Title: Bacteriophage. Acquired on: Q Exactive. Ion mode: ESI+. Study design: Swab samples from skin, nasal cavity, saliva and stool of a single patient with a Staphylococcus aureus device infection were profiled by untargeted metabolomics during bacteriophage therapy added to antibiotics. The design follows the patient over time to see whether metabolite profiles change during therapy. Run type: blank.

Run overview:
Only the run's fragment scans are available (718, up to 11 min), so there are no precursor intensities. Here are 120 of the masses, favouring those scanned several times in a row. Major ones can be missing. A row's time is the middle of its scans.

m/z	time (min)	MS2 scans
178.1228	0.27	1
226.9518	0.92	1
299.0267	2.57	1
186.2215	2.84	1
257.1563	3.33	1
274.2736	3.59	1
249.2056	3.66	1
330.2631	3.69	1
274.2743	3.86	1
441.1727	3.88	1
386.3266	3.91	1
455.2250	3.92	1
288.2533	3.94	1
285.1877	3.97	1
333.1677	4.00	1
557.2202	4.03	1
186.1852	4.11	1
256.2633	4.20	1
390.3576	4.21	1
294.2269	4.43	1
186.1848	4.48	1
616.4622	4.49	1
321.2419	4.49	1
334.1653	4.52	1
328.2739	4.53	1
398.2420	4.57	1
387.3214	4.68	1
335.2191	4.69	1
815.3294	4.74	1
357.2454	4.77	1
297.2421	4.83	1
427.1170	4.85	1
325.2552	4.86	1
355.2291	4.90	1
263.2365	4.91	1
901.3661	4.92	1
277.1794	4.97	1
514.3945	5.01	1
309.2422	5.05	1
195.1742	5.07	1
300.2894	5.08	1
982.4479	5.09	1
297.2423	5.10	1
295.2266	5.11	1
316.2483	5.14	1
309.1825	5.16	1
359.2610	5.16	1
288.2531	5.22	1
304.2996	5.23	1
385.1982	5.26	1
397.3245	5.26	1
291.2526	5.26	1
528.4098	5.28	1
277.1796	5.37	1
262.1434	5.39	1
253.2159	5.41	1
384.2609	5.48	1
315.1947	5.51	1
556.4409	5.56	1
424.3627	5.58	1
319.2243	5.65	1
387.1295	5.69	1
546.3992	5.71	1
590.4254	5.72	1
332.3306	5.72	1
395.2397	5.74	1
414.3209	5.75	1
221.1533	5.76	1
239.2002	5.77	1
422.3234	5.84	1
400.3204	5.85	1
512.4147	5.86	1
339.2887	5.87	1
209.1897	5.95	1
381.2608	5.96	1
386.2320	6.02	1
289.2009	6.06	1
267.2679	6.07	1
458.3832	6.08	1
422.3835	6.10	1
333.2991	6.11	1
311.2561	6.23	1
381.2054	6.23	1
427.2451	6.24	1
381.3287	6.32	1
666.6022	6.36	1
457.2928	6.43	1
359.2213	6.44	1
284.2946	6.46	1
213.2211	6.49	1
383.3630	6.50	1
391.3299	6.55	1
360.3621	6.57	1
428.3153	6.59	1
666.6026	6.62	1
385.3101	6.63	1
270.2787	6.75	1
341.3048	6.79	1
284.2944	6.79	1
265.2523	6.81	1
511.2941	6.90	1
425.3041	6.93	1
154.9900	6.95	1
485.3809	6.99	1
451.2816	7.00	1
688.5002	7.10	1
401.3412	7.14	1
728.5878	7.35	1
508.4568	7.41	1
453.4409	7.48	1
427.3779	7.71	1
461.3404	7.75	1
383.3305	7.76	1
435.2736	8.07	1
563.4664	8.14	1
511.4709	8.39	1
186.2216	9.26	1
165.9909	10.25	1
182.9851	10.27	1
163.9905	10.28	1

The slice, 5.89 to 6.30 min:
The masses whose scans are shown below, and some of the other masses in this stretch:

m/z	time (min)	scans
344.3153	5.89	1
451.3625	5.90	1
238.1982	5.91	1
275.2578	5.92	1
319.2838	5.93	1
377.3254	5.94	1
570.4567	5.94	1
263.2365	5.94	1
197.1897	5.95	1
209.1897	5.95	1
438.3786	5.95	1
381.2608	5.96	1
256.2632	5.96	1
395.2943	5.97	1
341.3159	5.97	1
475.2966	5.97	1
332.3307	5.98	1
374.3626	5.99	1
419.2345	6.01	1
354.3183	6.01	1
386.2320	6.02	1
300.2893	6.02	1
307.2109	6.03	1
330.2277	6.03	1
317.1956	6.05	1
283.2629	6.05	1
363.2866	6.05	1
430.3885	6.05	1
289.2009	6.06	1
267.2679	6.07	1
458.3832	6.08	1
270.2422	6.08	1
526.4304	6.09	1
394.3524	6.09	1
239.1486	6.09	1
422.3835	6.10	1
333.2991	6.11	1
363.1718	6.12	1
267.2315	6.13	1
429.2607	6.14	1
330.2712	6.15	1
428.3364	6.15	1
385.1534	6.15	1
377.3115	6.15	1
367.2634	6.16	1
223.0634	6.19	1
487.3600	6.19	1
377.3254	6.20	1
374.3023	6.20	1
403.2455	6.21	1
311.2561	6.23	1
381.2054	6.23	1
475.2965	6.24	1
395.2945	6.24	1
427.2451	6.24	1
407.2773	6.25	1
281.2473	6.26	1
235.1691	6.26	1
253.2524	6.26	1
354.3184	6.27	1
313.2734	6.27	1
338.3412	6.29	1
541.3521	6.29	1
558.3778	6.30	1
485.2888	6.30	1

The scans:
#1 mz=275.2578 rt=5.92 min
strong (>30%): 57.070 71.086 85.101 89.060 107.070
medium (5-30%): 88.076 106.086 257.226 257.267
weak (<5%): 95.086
[M+H]+ of C16H34O3; probably 2-(2-dodecoxyethoxy)ethanol, CCCCCCCCCCCCOCCOCCO or a near isomer. Estimated probability 0.76.
Peak formulas, by exact mass:
  107.070 C4H11O3+ (C12H24 lost)
  85.101 C6H13+ (C10H22O3 lost)
  71.086 C5H11+
  57.070 C4H9+

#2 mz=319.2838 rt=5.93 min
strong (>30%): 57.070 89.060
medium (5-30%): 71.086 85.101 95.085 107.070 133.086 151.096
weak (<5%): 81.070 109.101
C18H38O4, seen as [M+H]+. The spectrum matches Triethylene Glycol Monododecyl Ether, CCCCCCCCCCCCOCCOCCOCCO (MSI level 2). Chain isomers are possible.
Peak formulas, by exact mass:
  151.096 C6H15O4+ (C12H24 lost)
  107.070 C4H11O3+
  85.101 C6H13+
  71.086 C5H11+
  57.070 C4H9+

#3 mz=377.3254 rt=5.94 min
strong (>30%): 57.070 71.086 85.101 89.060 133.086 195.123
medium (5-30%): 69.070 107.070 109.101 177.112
Tentatively 2-[2-[2-(2-tridecoxyethoxy)ethoxy]ethoxy]ethanol, CCCCCCCCCCCCCOCCOCCOCCOCCO or a related isomer (C21H44O5, [M+H]+). Estimated probability 0.58. Likely class: Organooxygen compounds.
Peak formulas, by exact mass:
  195.123 C8H19O5+ (C13H26 lost)
  109.101 C8H13+
  107.070 C4H11O3+
  85.101 C6H13+
  71.086 C5H11+
  69.070 C5H9+
  57.070 C4H9+

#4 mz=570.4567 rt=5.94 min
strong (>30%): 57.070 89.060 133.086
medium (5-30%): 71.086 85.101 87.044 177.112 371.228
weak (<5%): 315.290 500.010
Tentatively CCCCCCCCCCCCCOCCOCCOCCOCCOCCOCCOCCOCCO or a related isomer (C29H60O9, [M+NH4]+). Estimated probability 0.54.
Peak formulas, by exact mass:
  371.228 C16H35O9+ (C13H29N lost)
  177.112 C8H17O4+
  133.086 C6H13O3+
  89.060 C4H9O2+
  87.044 C4H7O2+
  85.101 C6H13+
  71.086 C5H11+
  57.070 C4H9+

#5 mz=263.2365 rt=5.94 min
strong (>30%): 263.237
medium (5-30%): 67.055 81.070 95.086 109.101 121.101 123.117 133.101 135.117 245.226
The ion is C18H31O+. Estimated probability 1.00.
Peak formulas, by exact mass:
  263.237 precursor
  245.226 C18H29+ (H2O lost)
  135.117 C10H15+ (C8H16O lost)
  133.101 C10H13+ (C8H18O lost)
  123.117 C9H15+ (C9H16O lost)
  121.101 C9H13+ (C9H18O lost)
  109.101 C8H13+ (C10H18O lost)
  95.086 C7H11+ (C11H20O lost)
  81.070 C6H9+ (C12H22O lost)
  67.055 C5H7+ (C13H24O lost)

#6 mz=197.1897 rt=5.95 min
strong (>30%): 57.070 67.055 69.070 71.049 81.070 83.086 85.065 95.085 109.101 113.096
The ion is C13H25O+. Estimated probability 0.99.
Peak formulas, by exact mass:
  113.096 C7H13O+ (C6H12 lost)
  109.101 C8H13+ (C5H12O lost)
  95.085 C7H11+ (C6H14O lost)
  85.065 C5H9O+ (C8H16 lost)
  83.086 C6H11+ (C7H14O lost)
  81.070 C6H9+ (C7H16O lost)
  71.049 C4H7O+ (C9H18 lost)
  69.070 C5H9+ (C8H16O lost)
  67.055 C5H7+ (C8H18O lost)
  57.070 C4H9+ (C9H16O lost)

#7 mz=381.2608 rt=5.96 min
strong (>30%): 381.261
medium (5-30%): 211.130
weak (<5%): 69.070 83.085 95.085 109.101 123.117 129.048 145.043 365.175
Best ion formula, uncertain: C20H38NaO5+. Estimated probability 0.71.
Peak formulas, by exact mass:
  381.261 precursor
  211.130 C10H20NaO3+ (C10H18O2 lost)
  123.117 C9H15+
  109.101 C8H13+
  95.085 C7H11+
  83.085 C6H11+
  69.070 C5H9+

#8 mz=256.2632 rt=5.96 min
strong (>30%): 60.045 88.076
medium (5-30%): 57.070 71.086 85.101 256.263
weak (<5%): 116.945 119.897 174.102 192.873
Tentatively N-tetradecylacetamide, CCCCCCCCCCCCCCNC(C)=O or a related isomer (C16H33NO, [M+H]+). Estimated probability 0.69.
Peak formulas, by exact mass:
  256.263 precursor
  88.076 C4H10NO+ (C12H24 lost)
  85.101 C6H13+ (C10H21NO lost)
  71.086 C5H11+ (C11H23NO lost)
  60.045 C2H6NO+ (C14H28 lost)
  57.070 C4H9+ (C12H25NO lost)

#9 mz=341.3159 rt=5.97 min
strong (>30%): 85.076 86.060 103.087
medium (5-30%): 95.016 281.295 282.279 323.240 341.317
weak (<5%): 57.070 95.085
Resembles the [M+H]+ spectrum of Ornithine-C16:0 (CCCCCCCCCCCCCCCC(=O)NC(CCCN)C(=O)O, m/z 371.3268); the precursor differs by -CH2O. So [M+H]+ of C20H40N2O2. The formula is firmer than the structure.
Peak formulas, by exact mass:
  341.317 precursor
  103.087 C4H11N2O+
  95.085 C7H11+
  86.060 C4H8NO+
  85.076 C4H9N2+

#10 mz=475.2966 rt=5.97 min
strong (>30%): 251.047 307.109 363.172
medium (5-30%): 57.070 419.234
[M+H]+ of C28H43O4P; best candidate, uncertain: bis(2,4-ditert-butylphenyl) hydrogen phosphate, CC(C)(C)c1ccc(OP(=O)(O)Oc2ccc(C(C)(C)C)cc2C(C)(C)C)c(C(C)(C)C)c1. Estimated probability 0.59. Likely class: Organic phosphoric acids and derivatives.
Structure candidates for C28H43O4P [M+H]+, most likely first:
  bis(2,4-ditert-butylphenyl) hydrogen phosphate, CC(C)(C)c1ccc(OP(=O)(O)Oc2ccc(C(C)(C)C)cc2C(C)(C)C)c(C(C)(C)C)c1: 59%
  none of these: 41%
Peak formulas, by exact mass:
  419.234 C24H36O4P+ (C4H8 lost)
  363.172 C20H28O4P+ (C8H16 lost)
  307.109 C16H20O4P+ (C12H24 lost)
  251.047 C12H12O4P+
  57.070 C4H9+

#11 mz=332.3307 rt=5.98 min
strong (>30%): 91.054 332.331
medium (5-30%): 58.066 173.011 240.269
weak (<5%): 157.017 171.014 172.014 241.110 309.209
[M]+ of C23H42N; probably Benzyl-dimethyl-tetradecylammonium, CCCCCCCCCCCCCC[N+](C)(C)Cc1ccccc1 or a near isomer. A better scan would help confirm this. Estimated probability 0.89.
Peak formulas, by exact mass:
  332.331 precursor
  240.269 C16H34N+ (C7H8 lost)
  91.054 C7H7+
  58.066 C3H8N+

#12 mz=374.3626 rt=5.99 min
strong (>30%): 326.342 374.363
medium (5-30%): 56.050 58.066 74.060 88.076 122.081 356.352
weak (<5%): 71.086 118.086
Tentatively N,N-bis(2-hydroxyethyl)octadecan-1-amine oxide, CCCCCCCCCCCCCCCCCC[N+]([O-])(CCO)CCO or a related isomer (C22H47NO3, [M+H]+). Estimated probability 0.59.
Peak formulas, by exact mass:
  374.363 precursor
  356.352 C22H46NO2+ (H2O lost)
  326.342 C21H44NO+ (CH4O2 lost)
  122.081 C4H12NO3+
  118.086 C5H12NO2+
  88.076 C4H10NO+
  74.060 C3H8NO+
  71.086 C5H11+
  58.066 C3H8N+
  56.050 C3H6N+

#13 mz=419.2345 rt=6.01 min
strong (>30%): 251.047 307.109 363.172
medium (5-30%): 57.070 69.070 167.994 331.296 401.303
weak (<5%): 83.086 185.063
The ion is C24H36O4P+. Estimated probability 0.99. Likely class: Organic phosphoric acids and derivatives. Possibly formed in the source.
Peak formulas, by exact mass:
  363.172 C20H28O4P+ (C4H8 lost)
  307.109 C16H20O4P+ (C8H16 lost)
  251.047 C12H12O4P+ (C12H24 lost)
  69.070 C5H9+
  57.070 C4H9+

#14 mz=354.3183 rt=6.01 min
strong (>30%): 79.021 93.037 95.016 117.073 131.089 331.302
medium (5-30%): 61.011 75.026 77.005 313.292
Formula: undetermined. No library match.

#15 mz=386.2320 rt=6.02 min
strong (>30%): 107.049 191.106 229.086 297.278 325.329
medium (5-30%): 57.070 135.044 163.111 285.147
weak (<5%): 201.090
C23H32NO4+; most likely C23H28O4 as [M+NH4]+. No structure assigned. Estimated probability 0.88.
Structure candidates for C23H28O4 [M+NH4]+, most likely first:
  CC(C)(C)c1cc(C=O)cc(Cc2cc(C=O)cc(C(C)(C)C)c2O)c1O: 12%
  CC(C)(C)c1cc(Cc2ccc(OC=O)c(C(C)(C)C)c2)ccc1OC=O (in silico): 3%
  none of these: 85%
Peak formulas, by exact mass:
  285.147 C18H21O3+ (C5H11NO lost)
  229.086 C14H13O3+ (C9H19NO lost)
  191.106 C12H15O2+ (C11H17NO2 lost)
  163.111 C11H15O+
  135.044 C8H7O2+
  107.049 C7H7O+
  57.070 C4H9+

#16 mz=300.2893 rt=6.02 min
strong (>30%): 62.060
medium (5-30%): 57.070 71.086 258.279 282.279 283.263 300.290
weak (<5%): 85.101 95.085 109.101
Palmitoylethanolamide, C18H37NO2, [M+H]+, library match (level 2). SMILES CCCCCCCCCCCCCCCC(=O)NCCO Chain isomers are possible.
Peak formulas, by exact mass:
  300.290 precursor
  283.263 C18H35O2+ (NH3 lost)
  282.279 C18H36NO+ (H2O lost)
  109.101 C8H13+
  95.085 C7H11+
  85.101 C6H13+
  71.086 C5H11+
  62.060 C2H8NO+
  57.070 C4H9+

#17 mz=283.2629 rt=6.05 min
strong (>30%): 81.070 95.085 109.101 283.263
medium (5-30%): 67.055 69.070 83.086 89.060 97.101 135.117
Appears at about the same time as scan 16, and together they fit one molecule, C18H37NO2, as [M+H]+ there and [M+H-NH3]+ here. The ion is then C18H35O2+.
Peak formulas, by exact mass:
  283.263 precursor
  135.117 C10H15+
  109.101 C8H13+ (C10H22O2 lost)
  97.101 C7H13+ (C11H22O2 lost)
  95.085 C7H11+ (C11H24O2 lost)
  83.086 C6H11+
  81.070 C6H9+
  69.070 C5H9+
  67.055 C5H7+

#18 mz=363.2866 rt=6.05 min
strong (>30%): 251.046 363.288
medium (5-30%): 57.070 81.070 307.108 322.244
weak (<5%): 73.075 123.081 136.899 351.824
Fragments with one fitting formula: 123.081 C8H11O+, 81.070 C6H9+, 73.075 C3H9N2+, 57.070 C4H9+. Formula: undetermined. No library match.

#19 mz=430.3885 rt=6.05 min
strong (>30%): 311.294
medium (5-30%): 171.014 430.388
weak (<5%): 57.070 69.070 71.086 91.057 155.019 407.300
The ion is C25H52NO4+. Estimated probability 0.93.
Structure candidates for C25H52NO4 [M]+, most likely first:
  bis(2-hydroxyethyl)-methyl-(2-octadecanoyloxyethyl)azanium, CCCCCCCCCCCCCCCCCC(=O)OCC[N+](C)(CCO)CCO: 36%
  none of these: 64%
Peak formulas, by exact mass:
  430.388 precursor
  311.294 C20H39O2+ (C5H13NO2 lost)

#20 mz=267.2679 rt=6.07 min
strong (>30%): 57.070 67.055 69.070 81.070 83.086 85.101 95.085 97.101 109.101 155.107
Best ion formula, uncertain: C18H35O+. The call may need more than this one scan. Estimated probability 0.71.
Peak formulas, by exact mass:
  109.101 C8H13+ (C10H22O lost)
  97.101 C7H13+ (C11H22O lost)
  95.085 C7H11+ (C11H24O lost)
  85.101 C6H13+ (C12H22O lost)
  83.086 C6H11+ (C12H24O lost)
  81.070 C6H9+ (C12H26O lost)
  69.070 C5H9+ (C13H26O lost)
  67.055 C5H7+
  57.070 C4H9+

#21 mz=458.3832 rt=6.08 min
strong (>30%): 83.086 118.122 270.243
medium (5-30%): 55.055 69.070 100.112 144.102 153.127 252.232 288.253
The ion is C26H52NO5+. Estimated probability 1.00.
Peak formulas, by exact mass:
  288.253 C16H34NO3+ (C10H18O2 lost)
  270.243 C16H32NO2+ (C10H20O3 lost)
  252.232 C16H30NO+
  153.127 C10H17O+
  144.102 C7H14NO2+
  118.122 C6H16NO+
  100.112 C6H14N+
  83.086 C6H11+
  69.070 C5H9+
  55.055 C4H7+

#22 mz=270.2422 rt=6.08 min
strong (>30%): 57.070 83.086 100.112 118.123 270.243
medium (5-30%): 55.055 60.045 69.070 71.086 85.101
The ion is C16H32NO2+. Estimated probability 1.00.
Peak formulas, by exact mass:
  270.243 precursor
  118.123 C6H16NO+ (C10H16O lost)
  100.112 C6H14N+ (C10H18O2 lost)
  85.101 C6H13+ (C10H19NO2 lost)
  83.086 C6H11+ (C10H21NO2 lost)
  71.086 C5H11+ (C11H21NO2 lost)
  69.070 C5H9+
  60.045 C2H6NO+
  57.070 C4H9+
  55.055 C4H7+

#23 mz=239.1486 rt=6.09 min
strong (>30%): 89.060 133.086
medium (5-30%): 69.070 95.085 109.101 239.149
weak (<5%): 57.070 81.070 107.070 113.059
Likely pentaethylene glycol, OCCOCCOCCOCCOCCO (C10H22O6, [M+H]+). Estimated probability 0.87.
Structure candidates for C10H22O6 [M+H]+, most likely first:
  pentaethylene glycol, OCCOCCOCCOCCOCCO: 87%
  none of these: 13%
Peak formulas, by exact mass:
  239.149 precursor
  133.086 C6H13O3+ (*CCOCCOCCO)
  113.059 C6H9O2+
  109.101 C8H13+
  95.085 C7H11+
  89.060 C4H9O2+ (*CCOCCO)
  81.070 C6H9+
  69.070 C5H9+

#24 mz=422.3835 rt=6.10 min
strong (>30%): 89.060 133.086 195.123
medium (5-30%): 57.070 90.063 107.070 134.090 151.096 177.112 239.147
C23H52NO5+; most likely C23H48O5 as [M+NH4]+. No structure assigned. Estimated probability 0.91.
Structure candidates for C23H48O5 [M+NH4]+, most likely first:
  2-[2-[2-(2-pentadecoxyethoxy)ethoxy]ethoxy]ethanol, CCCCCCCCCCCCCCCOCCOCCOCCOCCO: 48%
  none of these: 52%
Peak formulas, by exact mass:
  195.123 C8H19O5+
  151.096 C6H15O4+
  107.070 C4H11O3+
  57.070 C4H9+

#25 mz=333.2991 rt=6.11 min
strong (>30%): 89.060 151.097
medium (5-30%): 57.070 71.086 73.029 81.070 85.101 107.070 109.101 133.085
Tentatively 2-[2-(2-tridecoxyethoxy)ethoxy]ethanol, CCCCCCCCCCCCCOCCOCCOCCO or a related isomer (C19H40O4, [M+H]+). Estimated probability 0.62.
Peak formulas, by exact mass:
  151.097 C6H15O4+ (C13H26 lost)
  109.101 C8H13+
  107.070 C4H11O3+
  85.101 C6H13+
  81.070 C6H9+
  73.029 C3H5O2+
  71.086 C5H11+
  57.070 C4H9+

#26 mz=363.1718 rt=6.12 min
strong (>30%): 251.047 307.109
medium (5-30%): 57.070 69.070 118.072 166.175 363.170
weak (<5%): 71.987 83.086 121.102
C20H28O4P+; most likely C20H27O4P as [M+H]+. No structure assigned. Estimated probability 0.95.
Structure candidates for C20H27O4P [M+H]+, most likely first:
  bis(4-tert-butylphenyl) hydrogen phosphate, CC(C)(C)c1ccc(OP(=O)(O)Oc2ccc(C(C)(C)C)cc2)cc1: 46%
  bis(2-tert-butylphenyl) hydrogen phosphate, CC(C)(C)c1ccccc1OP(=O)(O)Oc1ccccc1C(C)(C)C: 5%
  none of these: 49%
Peak formulas, by exact mass:
  363.170 precursor
  307.109 C16H20O4P+ (C4H8 lost)
  251.047 C12H12O4P+ (C8H16 lost)
  121.102 C9H13+
  83.086 C6H11+
  69.070 C5H9+
  57.070 C4H9+

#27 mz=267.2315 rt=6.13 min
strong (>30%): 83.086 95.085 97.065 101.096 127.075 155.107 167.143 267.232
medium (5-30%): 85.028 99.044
The ion is C17H31O2+. Estimated probability 0.99.
Peak formulas, by exact mass:
  267.232 precursor
  167.143 C11H19O+ (C6H12O lost)
  155.107 C9H15O2+ (C8H16 lost)
  127.075 C7H11O2+ (C10H20 lost)
  101.096 C6H13O+ (C11H18O lost)
  99.044 C5H7O2+ (C12H24 lost)
  97.065 C6H9O+ (C11H22O lost)
  95.085 C7H11+ (C10H20O2 lost)
  85.028 C4H5O2+ (C13H26 lost)
  83.086 C6H11+ (C11H20O2 lost)

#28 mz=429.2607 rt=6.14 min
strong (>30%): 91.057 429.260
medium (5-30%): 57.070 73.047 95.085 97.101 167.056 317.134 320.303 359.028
Best ion formula, uncertain: C24H38NaO5+.

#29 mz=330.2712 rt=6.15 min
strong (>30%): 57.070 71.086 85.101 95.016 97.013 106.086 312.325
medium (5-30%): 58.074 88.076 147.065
Fragments with one fitting formula: 106.086 C4H12NO2+, 88.076 C4H10NO+, 85.101 C6H13+, 71.086 C5H11+, 57.070 C4H9+. Formula: undetermined. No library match.

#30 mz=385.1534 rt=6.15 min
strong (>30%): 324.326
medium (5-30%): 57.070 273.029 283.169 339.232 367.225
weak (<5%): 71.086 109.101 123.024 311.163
Appears at about the same time as scan 26, and together they fit one molecule, C20H27O4P, as [M+H]+ there and [M+Na]+ here. So this ion is probably C20H27NaO4P+.

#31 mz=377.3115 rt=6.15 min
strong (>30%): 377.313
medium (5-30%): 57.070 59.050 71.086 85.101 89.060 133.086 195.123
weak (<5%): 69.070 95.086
Fragments with one fitting formula: 133.086 C6H13O3+, 95.086 C7H11+, 89.060 C4H9O2+, 85.101 C6H13+, 71.086 C5H11+, 69.070 C5H9+, 59.050 C3H7O+, 57.070 C4H9+. Formula: undetermined. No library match.

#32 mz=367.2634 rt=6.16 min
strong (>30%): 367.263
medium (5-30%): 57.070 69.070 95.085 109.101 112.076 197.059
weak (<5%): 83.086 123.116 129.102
Fragments with one fitting formula: 123.116 C9H15+, 112.076 C6H10NO+, 109.101 C8H13+, 95.085 C7H11+, 83.086 C6H11+, 69.070 C5H9+, 57.070 C4H9+. Formula: undetermined. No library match.

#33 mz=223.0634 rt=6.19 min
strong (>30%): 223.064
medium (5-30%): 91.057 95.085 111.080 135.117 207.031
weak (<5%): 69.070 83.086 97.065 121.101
Fragments with one fitting formula: 111.080 C7H11O+, 97.065 C6H9O+, 95.085 C7H11+, 83.086 C6H11+, 69.070 C5H9+. Formula: undetermined. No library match.

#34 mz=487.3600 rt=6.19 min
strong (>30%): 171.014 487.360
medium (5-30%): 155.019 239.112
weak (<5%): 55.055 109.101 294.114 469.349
The ion is C25H52NaO7+. Another ion of the same compound would help confirm this.

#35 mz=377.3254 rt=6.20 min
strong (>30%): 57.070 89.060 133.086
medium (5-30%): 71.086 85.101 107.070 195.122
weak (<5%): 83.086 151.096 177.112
Tentatively 2-[2-[2-(2-tridecoxyethoxy)ethoxy]ethoxy]ethanol, CCCCCCCCCCCCCOCCOCCOCCOCCO or a related isomer (C21H44O5, [M+H]+). Estimated probability 0.58. Likely class: Organooxygen compounds.
Peak formulas, by exact mass:
  195.122 C8H19O5+ (C13H26 lost)
  107.070 C4H11O3+
  85.101 C6H13+
  71.086 C5H11+
  57.070 C4H9+

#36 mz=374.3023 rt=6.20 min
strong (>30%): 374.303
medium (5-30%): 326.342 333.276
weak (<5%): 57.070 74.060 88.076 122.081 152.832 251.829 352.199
The ion is C22H41NNaO2+. Another ion of the same compound would help confirm this.

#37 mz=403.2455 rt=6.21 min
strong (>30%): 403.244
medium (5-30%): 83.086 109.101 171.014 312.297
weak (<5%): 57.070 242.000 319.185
Fragments with one fitting formula: 109.101 C8H13+, 83.086 C6H11+, 57.070 C4H9+. Formula: undetermined. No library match.

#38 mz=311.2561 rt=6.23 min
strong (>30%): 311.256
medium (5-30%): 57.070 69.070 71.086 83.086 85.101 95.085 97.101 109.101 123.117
Fragments with one fitting formula: 123.117 C9H15+, 109.101 C8H13+, 97.101 C7H13+, 95.085 C7H11+, 85.101 C6H13+, 83.086 C6H11+, 71.086 C5H11+, 69.070 C5H9+, 57.070 C4H9+. Formula: undetermined. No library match.

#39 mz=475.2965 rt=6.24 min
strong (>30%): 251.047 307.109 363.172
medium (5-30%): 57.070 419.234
[M+H]+ of C28H43O4P; best candidate, uncertain: bis(2,4-ditert-butylphenyl) hydrogen phosphate, CC(C)(C)c1ccc(OP(=O)(O)Oc2ccc(C(C)(C)C)cc2C(C)(C)C)c(C(C)(C)C)c1. Estimated probability 0.59.
Structure candidates for C28H43O4P [M+H]+, most likely first:
  bis(2,4-ditert-butylphenyl) hydrogen phosphate, CC(C)(C)c1ccc(OP(=O)(O)Oc2ccc(C(C)(C)C)cc2C(C)(C)C)c(C(C)(C)C)c1: 59%
  none of these: 41%
Peak formulas, by exact mass:
  419.234 C24H36O4P+ (C4H8 lost)
  363.172 C20H28O4P+ (C8H16 lost)
  307.109 C16H20O4P+ (C12H24 lost)
  251.047 C12H12O4P+
  57.070 C4H9+

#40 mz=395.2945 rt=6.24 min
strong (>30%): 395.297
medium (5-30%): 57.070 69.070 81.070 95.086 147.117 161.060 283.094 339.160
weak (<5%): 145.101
Fragments with one fitting formula: 147.117 C11H15+, 145.101 C11H13+, 95.086 C7H11+, 81.070 C6H9+, 69.070 C5H9+, 57.070 C4H9+. Formula: undetermined. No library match.

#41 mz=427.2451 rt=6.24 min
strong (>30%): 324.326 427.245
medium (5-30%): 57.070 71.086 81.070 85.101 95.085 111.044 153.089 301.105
Fragments with one fitting formula: 111.044 C6H7O2+, 95.085 C7H11+, 85.101 C6H13+, 81.070 C6H9+, 71.086 C5H11+, 57.070 C4H9+. Formula: undetermined. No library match.

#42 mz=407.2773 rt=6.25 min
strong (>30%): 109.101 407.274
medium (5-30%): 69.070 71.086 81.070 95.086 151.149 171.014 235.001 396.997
Best ion formula, uncertain: C24H39O5+. Another ion of the same compound would help confirm this. Estimated probability 0.71.
Peak formulas, by exact mass:
  151.149 C11H19+
  109.101 C8H13+
  95.086 C7H11+
  81.070 C6H9+
  71.086 C5H11+
  69.070 C5H9+

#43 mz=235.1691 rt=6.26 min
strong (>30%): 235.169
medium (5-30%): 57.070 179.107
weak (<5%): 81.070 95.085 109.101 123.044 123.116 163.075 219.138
Likely 3,5-Ditert-butyl-4-hydroxybenzaldehyde, CC(C)(C)c1cc(C=O)cc(C(C)(C)C)c1O (C15H22O2, [M+H]+). Estimated probability 0.87.
Structure candidates for C15H22O2 [M+H]+, most likely first:
  3,5-Ditert-butyl-4-hydroxybenzaldehyde, CC(C)(C)c1cc(C=O)cc(C(C)(C)C)c1O: 87%
  3,5-Di-tert-butylsalicylaldehyde, CC(C)(C)c1cc(C=O)c(O)c(C(C)(C)C)c1: 6%
  none of these: 7%
Peak formulas, by exact mass:
  235.169 precursor
  219.138 C14H19O2+ (CH4 lost)
  179.107 C11H15O2+ (*c1cc(C=O)cc(C(C)(C)C)c1O)
  163.075 C10H11O2+ (C5H12 lost)
  123.044 C7H7O2+ (C8H16 lost)
  109.101 C8H13+ (C7H10O2 lost)
  95.085 C7H11+ (C8H12O2 lost)
  57.070 C4H9+ (*C(C)(C)C)

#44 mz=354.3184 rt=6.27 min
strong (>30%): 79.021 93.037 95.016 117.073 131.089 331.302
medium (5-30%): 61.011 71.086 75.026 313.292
Fragments with one fitting formula: 71.086 C5H11+. Formula: undetermined. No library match.

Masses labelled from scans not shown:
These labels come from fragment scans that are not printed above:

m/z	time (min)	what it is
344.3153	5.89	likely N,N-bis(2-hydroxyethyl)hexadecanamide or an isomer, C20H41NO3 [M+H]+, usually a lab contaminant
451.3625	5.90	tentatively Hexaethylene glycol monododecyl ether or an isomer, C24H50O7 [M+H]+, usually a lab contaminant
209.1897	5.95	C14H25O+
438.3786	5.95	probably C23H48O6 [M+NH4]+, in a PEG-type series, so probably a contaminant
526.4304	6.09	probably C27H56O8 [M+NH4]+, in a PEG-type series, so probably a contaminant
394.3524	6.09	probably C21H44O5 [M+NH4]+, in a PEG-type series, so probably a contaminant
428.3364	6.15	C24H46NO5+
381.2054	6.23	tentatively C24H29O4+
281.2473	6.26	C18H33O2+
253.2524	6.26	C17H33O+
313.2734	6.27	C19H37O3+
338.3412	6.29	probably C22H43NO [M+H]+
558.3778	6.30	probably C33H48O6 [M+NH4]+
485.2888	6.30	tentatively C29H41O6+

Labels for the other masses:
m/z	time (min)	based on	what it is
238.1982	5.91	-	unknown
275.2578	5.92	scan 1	likely 2-(2-dodecoxyethoxy)ethanol or an isomer, C16H34O3 [M+H]+, usually a lab contaminant
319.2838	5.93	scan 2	putatively Triethylene Glycol Monododecyl Ether or an isomer, C18H38O4 [M+H]+, usually a lab contaminant
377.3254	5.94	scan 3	tentatively 2-[2-[2-(2-tridecoxyethoxy)ethoxy]ethoxy]ethanol or an isomer, C21H44O5 [M+H]+, usually a lab contaminant
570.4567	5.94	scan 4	tentatively CCCCCCCCCCCCCOCCOCCOCCOCCOCCOCCOCCOCCO or an isomer, C29H60O9 [M+NH4]+, usually a lab contaminant
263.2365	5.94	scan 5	C18H31O+
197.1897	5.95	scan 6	C13H25O+
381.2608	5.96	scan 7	tentatively C20H38NaO5+
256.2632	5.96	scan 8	tentatively N-tetradecylacetamide or an isomer, C16H33NO [M+H]+, usually a lab contaminant
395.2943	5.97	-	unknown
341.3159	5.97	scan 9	probably C20H40N2O2 [M+H]+
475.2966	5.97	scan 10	tentatively bis(2,4-ditert-butylphenyl) hydrogen phosphate, C28H43O4P [M+H]+, usually a lab contaminant
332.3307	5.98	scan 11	likely Benzyl-dimethyl-tetradecylammonium or an isomer, C23H42N [M]+, usually a lab contaminant
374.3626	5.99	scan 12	tentatively N,N-bis(2-hydroxyethyl)octadecan-1-amine oxide or an isomer, C22H47NO3 [M+H]+, usually a lab contaminant
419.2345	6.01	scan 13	C24H36O4P+
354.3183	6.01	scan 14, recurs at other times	unknown (perhaps background, or a peak's tail)
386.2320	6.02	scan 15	probably C23H28O4 [M+NH4]+
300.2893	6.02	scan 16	putatively Palmitoylethanolamide or an isomer, C18H37NO2 [M+H]+
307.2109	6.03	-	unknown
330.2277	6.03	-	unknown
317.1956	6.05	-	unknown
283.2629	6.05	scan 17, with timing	probably [M+H-NH3]+ of the molecule that gives 300.2893 (putatively Palmitoylethanolamide or an isomer)
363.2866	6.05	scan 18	unknown
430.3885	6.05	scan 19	C25H52NO4+
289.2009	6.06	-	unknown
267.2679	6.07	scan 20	tentatively C18H35O+
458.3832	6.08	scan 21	C26H52NO5+
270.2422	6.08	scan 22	C16H32NO2+
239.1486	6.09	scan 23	likely pentaethylene glycol, C10H22O6 [M+H]+, usually a lab contaminant
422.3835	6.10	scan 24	probably C23H48O5 [M+NH4]+
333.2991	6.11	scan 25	tentatively 2-[2-(2-tridecoxyethoxy)ethoxy]ethanol or an isomer, C19H40O4 [M+H]+, usually a lab contaminant
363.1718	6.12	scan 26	probably C20H27O4P [M+H]+
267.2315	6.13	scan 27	C17H31O2+
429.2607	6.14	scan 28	tentatively C24H38NaO5+
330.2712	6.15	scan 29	unknown
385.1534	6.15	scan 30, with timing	probably [M+Na]+ of the molecule that gives 363.1718 (C20H27O4P)
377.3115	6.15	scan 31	unknown
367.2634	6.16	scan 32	unknown
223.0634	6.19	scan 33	unknown
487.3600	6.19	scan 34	probably C25H52NaO7+
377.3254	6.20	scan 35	tentatively 2-[2-[2-(2-tridecoxyethoxy)ethoxy]ethoxy]ethanol or an isomer, C21H44O5 [M+H]+, usually a lab contaminant
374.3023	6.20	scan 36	probably C22H41NNaO2+
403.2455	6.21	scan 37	unknown
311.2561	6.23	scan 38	unknown
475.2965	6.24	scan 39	tentatively bis(2,4-ditert-butylphenyl) hydrogen phosphate, C28H43O4P [M+H]+, usually a lab contaminant
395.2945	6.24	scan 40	unknown
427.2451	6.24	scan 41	unknown
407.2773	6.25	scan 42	tentatively C24H39O5+
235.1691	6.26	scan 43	likely 3,5-Ditert-butyl-4-hydroxybenzaldehyde, C15H22O2 [M+H]+, usually a lab contaminant
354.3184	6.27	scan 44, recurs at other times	unknown (perhaps background, or a peak's tail)
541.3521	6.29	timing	probably [M+H]+ of the molecule that gives 558.3778 (C33H48O6)

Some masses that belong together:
- At 6.02 min, 2 masses probably come from one molecule, putatively Palmitoylethanolamide or an isomer (C18H37NO2): 300.2893 [M+H]+ and 283.2629 [M+H-NH3]+.
- At 6.12 min, 2 masses probably come from one molecule, C20H27O4P: 363.1718 [M+H]+ and 385.1534 [M+Na]+.
- At 6.30 min, 2 masses probably come from one molecule, C33H48O6: 558.3778 [M+NH4]+ and 541.3521 [M+H]+.